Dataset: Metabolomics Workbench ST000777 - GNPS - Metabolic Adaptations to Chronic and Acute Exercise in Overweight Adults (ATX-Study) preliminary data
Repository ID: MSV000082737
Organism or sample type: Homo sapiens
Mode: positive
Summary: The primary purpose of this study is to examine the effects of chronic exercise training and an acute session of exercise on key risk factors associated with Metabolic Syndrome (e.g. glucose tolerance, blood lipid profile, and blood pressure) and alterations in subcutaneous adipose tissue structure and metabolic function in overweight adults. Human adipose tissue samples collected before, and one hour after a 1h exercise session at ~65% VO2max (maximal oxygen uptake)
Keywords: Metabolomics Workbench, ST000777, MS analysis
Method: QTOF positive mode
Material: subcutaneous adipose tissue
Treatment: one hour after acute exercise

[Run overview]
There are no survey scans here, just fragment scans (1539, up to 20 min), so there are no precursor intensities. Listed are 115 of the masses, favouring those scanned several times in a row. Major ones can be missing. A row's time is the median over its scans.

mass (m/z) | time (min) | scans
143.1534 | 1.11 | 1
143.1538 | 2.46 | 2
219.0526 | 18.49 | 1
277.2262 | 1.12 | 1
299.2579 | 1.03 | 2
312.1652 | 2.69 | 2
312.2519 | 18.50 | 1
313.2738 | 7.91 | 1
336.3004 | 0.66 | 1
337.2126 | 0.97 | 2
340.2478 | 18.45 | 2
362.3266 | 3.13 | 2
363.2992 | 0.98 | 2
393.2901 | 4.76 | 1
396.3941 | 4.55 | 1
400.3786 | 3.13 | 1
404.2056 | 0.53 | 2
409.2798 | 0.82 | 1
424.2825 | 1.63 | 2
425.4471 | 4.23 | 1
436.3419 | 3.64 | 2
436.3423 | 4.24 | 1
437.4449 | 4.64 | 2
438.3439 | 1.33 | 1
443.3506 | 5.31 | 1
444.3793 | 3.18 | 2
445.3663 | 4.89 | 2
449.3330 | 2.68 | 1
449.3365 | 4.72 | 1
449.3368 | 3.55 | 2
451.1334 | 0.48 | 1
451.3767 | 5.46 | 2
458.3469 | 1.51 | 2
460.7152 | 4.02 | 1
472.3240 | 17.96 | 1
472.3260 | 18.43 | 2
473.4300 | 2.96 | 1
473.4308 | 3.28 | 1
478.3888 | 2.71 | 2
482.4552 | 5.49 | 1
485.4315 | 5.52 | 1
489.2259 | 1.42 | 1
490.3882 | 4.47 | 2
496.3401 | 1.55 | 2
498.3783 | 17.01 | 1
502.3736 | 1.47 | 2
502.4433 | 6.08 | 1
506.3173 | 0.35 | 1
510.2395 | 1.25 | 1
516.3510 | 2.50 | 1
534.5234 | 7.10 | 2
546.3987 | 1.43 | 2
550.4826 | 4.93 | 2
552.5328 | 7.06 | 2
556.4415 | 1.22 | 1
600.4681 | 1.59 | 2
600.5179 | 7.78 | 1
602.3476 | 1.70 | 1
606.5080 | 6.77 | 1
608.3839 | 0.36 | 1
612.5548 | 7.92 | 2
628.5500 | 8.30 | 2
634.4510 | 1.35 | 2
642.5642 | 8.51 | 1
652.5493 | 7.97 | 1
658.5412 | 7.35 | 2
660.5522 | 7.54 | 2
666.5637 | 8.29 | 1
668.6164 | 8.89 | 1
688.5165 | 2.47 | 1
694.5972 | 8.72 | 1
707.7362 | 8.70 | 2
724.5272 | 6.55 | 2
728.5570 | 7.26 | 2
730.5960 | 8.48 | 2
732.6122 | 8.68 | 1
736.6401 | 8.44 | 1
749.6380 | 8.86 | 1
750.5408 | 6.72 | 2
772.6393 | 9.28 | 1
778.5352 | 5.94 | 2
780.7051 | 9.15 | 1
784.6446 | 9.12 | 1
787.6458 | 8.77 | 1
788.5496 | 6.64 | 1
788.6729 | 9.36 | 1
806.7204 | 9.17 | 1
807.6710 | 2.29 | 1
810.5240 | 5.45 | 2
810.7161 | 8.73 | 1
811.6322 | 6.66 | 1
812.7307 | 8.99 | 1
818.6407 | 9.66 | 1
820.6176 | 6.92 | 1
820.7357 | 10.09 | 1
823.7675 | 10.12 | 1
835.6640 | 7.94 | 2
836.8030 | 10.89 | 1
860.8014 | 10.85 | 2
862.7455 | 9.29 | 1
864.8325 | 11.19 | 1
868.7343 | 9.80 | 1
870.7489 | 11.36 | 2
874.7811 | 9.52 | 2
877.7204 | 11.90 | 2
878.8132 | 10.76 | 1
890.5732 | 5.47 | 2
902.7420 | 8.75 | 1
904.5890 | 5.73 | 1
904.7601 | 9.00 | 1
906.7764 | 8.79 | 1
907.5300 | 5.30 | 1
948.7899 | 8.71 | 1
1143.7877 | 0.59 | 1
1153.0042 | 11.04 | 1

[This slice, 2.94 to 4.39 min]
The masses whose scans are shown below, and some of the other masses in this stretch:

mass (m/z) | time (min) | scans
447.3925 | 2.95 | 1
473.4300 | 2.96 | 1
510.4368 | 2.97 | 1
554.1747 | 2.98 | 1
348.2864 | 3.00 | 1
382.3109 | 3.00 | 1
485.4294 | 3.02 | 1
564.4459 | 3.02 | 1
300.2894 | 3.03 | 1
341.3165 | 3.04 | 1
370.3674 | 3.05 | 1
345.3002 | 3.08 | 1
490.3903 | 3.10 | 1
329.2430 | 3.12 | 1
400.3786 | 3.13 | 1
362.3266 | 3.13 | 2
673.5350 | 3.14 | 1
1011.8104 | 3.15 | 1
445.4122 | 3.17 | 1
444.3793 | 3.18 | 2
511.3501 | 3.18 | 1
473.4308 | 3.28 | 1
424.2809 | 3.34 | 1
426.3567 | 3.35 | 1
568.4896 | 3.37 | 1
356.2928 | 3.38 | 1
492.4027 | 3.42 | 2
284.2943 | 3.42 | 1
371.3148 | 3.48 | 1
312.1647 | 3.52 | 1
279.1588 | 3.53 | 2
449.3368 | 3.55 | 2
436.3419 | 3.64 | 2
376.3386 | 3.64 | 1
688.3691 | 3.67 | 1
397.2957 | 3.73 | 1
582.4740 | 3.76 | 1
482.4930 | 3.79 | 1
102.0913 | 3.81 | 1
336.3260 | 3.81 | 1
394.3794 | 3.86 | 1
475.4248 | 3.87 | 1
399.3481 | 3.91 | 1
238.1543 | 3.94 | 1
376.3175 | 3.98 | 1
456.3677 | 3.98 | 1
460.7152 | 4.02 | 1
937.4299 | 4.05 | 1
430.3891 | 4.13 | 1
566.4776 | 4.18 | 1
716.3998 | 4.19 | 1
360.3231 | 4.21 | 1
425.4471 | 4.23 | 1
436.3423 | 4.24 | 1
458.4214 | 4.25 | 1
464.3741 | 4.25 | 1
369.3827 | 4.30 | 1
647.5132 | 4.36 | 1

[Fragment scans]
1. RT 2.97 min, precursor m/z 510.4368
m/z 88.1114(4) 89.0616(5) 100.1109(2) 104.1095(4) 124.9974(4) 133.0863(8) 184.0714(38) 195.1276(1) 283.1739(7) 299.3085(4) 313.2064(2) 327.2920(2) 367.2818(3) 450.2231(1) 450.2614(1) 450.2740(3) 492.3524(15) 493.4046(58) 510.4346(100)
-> By mass alone: 133.0863 C6H13O3+, 88.1114 C5H14N+.

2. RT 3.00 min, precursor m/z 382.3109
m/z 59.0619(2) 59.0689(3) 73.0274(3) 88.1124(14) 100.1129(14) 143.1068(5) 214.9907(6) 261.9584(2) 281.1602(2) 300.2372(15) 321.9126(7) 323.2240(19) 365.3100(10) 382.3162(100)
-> By mass alone: 143.1068 C8H15O2+, 100.1129 C6H14N+, 88.1124 C5H14N+.

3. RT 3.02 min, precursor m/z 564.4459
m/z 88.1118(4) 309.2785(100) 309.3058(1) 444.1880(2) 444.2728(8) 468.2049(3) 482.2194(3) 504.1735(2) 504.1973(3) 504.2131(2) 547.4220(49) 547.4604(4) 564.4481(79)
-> [M+NH4]+ of C30H58O8; probably CCCCCCCCC=CCCCCCCCC(=O)OCCOCCOCCOCCOCCOCCO or a near isomer. Estimated probability 0.72. Class: Fatty Acyls.
Fragment ions:
  564.4481 C30H62NO8+ (precursor)
  547.4220 C30H59O8+
  309.2785 C20H37O2+

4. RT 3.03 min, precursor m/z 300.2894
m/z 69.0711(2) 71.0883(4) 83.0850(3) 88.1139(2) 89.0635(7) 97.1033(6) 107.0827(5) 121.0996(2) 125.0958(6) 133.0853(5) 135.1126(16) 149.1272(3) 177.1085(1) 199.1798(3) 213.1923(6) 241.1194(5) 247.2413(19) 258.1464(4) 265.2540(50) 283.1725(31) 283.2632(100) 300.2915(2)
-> Ion C18H38NO2+, likely [M+NH4]+ of C18H34O2; structure open. Estimated probability 0.90.
Fragment ions:
  300.2915 C18H38NO2+ (precursor)
  283.2632 C18H35O2+
  265.2540 C18H33O+
  247.2413 C18H31+
  125.0958 C8H13O+

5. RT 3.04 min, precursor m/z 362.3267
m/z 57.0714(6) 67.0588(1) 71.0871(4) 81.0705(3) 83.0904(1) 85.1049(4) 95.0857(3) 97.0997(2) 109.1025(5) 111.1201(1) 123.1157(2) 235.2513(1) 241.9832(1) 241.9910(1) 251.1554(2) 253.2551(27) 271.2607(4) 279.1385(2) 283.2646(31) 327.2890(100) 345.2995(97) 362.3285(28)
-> Likely the lipid MG 17:0 (C20H40O4, [M+NH4]+). Estimated probability 0.82.
Fragment ions:
  362.3285 C20H44NO4+ (precursor)
  345.2995 C20H41O4+
  327.2890 C20H39O3+
  283.2646 C18H35O2+

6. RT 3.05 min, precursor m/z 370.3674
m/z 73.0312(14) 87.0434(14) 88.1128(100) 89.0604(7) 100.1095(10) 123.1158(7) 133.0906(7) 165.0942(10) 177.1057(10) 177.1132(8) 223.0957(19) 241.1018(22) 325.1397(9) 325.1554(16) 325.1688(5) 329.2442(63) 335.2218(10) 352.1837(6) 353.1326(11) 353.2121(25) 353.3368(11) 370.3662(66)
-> Best ion formula, uncertain: C23H48NO2+.

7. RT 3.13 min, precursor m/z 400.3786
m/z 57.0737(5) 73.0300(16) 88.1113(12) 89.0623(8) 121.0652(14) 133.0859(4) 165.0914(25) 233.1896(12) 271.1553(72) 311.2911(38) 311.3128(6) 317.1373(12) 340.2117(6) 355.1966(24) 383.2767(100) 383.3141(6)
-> By mass alone: 121.0652 C8H9O+, 88.1113 C5H14N+.

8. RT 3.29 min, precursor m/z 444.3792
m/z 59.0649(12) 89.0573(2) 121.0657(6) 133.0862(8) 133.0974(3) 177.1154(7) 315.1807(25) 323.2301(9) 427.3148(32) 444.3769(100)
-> By mass alone: 133.0974 C5H13N2O2+, 133.0862 C6H13O3+. Often a marker: 133.0862 (polyethylene glycol unit); isomers are possible.

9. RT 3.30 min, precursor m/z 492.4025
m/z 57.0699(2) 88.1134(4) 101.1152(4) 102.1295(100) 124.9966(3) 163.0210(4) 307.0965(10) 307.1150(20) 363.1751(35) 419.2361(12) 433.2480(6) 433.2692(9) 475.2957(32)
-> Best ion formula, uncertain: C30H54NO4+. This spectrum alone may not be enough to confirm it.

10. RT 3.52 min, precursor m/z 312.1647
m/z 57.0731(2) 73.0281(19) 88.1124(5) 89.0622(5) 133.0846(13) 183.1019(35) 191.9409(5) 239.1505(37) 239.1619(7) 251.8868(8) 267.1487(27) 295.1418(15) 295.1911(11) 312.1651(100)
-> By mass alone: 88.1124 C5H14N+, 73.0281 C3H5O2+.

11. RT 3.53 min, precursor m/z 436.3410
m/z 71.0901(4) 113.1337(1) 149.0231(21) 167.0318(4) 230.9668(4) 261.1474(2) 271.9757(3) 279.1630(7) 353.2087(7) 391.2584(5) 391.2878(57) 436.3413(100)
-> Best ion formula, uncertain: C26H46NO4+. This spectrum alone may not be enough to confirm it.

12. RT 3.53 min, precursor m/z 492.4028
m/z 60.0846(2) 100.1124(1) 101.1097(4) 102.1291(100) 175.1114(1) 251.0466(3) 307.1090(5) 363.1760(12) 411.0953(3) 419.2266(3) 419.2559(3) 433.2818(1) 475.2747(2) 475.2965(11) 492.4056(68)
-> Best ion formula, uncertain: C28H55NNaO4+. This ion alone may not settle the call.

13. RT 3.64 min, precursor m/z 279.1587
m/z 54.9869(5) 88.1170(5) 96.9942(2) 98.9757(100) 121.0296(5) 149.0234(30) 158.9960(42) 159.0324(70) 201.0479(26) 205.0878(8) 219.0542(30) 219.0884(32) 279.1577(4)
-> Likely calcium adduct ion: CaC10H27N2O4+. Estimated probability 0.73.

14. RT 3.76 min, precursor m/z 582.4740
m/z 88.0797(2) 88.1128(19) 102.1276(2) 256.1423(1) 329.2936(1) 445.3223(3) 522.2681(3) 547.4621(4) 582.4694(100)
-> By mass alone: 102.1276 C6H16N+, 88.1128 C5H14N+.

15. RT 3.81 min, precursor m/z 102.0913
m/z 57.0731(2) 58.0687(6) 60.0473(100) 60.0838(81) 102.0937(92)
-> Best ion formula, uncertain: C5H12NO+.

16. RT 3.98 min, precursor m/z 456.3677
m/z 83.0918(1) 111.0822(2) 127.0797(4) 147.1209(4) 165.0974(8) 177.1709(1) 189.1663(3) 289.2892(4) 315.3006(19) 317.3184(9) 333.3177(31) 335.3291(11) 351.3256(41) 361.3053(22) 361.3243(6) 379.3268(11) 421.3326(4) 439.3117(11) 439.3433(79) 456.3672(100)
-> Composition C26H50NO5+; not identified further. A better scan would help confirm this.

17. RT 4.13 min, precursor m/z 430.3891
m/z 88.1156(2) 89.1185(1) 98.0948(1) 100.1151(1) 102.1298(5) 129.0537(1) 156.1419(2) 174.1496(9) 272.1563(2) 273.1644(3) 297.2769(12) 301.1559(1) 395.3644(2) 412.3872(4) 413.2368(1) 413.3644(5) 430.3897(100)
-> Best ion formula, uncertain: C25H52NO4+. A better scan would help confirm this.

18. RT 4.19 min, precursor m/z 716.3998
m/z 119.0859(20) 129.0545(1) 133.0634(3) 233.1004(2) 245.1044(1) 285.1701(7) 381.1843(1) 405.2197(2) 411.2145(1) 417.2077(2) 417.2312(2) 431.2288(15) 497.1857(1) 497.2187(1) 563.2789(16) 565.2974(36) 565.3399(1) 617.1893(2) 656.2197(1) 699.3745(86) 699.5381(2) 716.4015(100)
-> Precursor loses NH3 to 699.3745. By mass alone: 119.0859 C9H11+.

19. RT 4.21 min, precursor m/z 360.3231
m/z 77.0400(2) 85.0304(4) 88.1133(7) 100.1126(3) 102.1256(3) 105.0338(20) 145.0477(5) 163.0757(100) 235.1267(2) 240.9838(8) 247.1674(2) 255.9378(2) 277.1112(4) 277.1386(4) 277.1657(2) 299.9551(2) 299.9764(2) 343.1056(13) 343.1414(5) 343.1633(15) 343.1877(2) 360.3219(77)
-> Composition C22H43NNaO+; not identified further. This ion alone may not settle the call.

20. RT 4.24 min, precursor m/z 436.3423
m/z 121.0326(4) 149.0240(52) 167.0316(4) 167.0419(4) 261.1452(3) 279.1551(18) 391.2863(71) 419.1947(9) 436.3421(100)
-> Ion C26H46NO4+, likely [M+NH4]+ of C26H42O4; structure open. Estimated probability 0.93.
Fragment ions:
  436.3421 C26H46NO4+ (precursor)
  391.2863 C24H39O4+
  149.0240 C8H5O3+

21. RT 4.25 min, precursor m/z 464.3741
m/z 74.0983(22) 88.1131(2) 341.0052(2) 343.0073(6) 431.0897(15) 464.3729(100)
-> Best ion formula, uncertain: C28H50NO4+. A better scan would help confirm this.

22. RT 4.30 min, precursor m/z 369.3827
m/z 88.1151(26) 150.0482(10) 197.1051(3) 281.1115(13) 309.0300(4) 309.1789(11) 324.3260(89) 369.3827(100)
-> Ion C23H49N2O+, likely [M+H]+ of C23H48N2O; structure open. Estimated probability 0.85.
Fragment ions:
  369.3827 C23H49N2O+ (precursor)
  324.3260 C21H42NO+
Chance of each structure for C23H48N2O [M+H]+:
  46% Stearamidopropyl dimethylamine, CCCCCCCCCCCCCCCCCC(=O)NCCCN(C)C
  26% N-[3-(dimethylamino)propyl]-16-methylheptadecanamide, CC(C)CCCCCCCCCCCCCCC(=O)NCCCN(C)C
  7% N-[1-(dimethylamino)propan-2-yl]octadecanamide, CCCCCCCCCCCCCCCCCC(=O)NC(C)CN(C)C
  21% none of these

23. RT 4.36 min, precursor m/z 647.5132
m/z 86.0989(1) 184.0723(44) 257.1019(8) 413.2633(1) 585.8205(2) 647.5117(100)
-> Level 3: SM 30:1;O2 | C35H71N2O6P | [M+H]+. Only the total of carbons and double bonds is known.

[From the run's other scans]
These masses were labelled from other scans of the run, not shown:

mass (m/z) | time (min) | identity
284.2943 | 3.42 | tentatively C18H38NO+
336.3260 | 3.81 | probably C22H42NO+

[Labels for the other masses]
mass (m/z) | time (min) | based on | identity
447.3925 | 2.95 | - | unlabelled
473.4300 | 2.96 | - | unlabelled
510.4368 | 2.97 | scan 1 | unlabelled
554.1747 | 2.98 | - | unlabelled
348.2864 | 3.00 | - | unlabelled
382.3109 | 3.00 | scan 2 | unlabelled
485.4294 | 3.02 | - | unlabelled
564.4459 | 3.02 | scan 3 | likely CCCCCCCCC=CCCCCCCCC(=O)OCCOCCOCCOCCOCCOCCO or an isomer, C30H58O8 [M+NH4]+, usually a lab contaminant
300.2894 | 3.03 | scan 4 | probably C18H34O2 [M+NH4]+
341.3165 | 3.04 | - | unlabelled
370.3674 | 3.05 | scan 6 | tentatively C23H48NO2+
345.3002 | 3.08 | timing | probably [M+H]+ of the molecule that gives 362.3266 (likely MG 17:0)
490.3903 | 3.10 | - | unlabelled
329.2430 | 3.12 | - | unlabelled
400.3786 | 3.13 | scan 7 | unlabelled
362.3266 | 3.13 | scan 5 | likely MG 17:0, C20H40O4 [M+NH4]+
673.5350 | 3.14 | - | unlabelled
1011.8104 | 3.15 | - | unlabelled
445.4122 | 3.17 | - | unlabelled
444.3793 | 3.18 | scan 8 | unlabelled
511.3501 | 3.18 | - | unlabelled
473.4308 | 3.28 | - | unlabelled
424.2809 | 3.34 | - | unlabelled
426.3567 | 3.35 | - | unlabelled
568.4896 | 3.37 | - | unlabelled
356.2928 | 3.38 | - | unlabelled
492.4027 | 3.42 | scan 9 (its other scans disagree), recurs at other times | tentatively C30H54NO4+ (perhaps background, or a peak's tail)
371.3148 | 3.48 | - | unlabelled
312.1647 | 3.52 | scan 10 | unlabelled
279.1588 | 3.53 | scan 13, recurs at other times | probably a calcium adduct ion (perhaps background, or a peak's tail)
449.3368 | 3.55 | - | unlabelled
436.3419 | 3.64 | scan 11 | tentatively C26H46NO4+
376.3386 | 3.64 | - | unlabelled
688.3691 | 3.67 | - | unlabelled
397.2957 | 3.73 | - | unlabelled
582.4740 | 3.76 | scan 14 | unlabelled
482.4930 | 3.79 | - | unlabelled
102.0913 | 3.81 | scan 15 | tentatively C5H12NO+
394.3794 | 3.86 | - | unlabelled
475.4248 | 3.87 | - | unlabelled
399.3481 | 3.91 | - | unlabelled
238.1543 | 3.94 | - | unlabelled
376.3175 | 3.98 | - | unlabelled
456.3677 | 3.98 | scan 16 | probably C26H50NO5+
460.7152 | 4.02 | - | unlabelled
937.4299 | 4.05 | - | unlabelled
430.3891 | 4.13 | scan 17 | tentatively C25H52NO4+
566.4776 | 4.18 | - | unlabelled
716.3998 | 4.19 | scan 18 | unlabelled
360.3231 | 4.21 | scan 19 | probably C22H43NNaO+
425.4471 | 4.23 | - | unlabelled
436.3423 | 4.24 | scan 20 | probably C26H42O4 [M+NH4]+
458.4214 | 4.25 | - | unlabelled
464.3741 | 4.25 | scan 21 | tentatively C28H50NO4+
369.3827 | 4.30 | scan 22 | probably C23H48N2O [M+H]+
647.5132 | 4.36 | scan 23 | SM 30:1;O2, C35H71N2O6P [M+H]+

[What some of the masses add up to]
- At 3.13 min, 2 masses probably come from one molecule, likely MG 17:0 (C20H40O4): 362.3266 [M+NH4]+ and 345.3002 [M+H]+.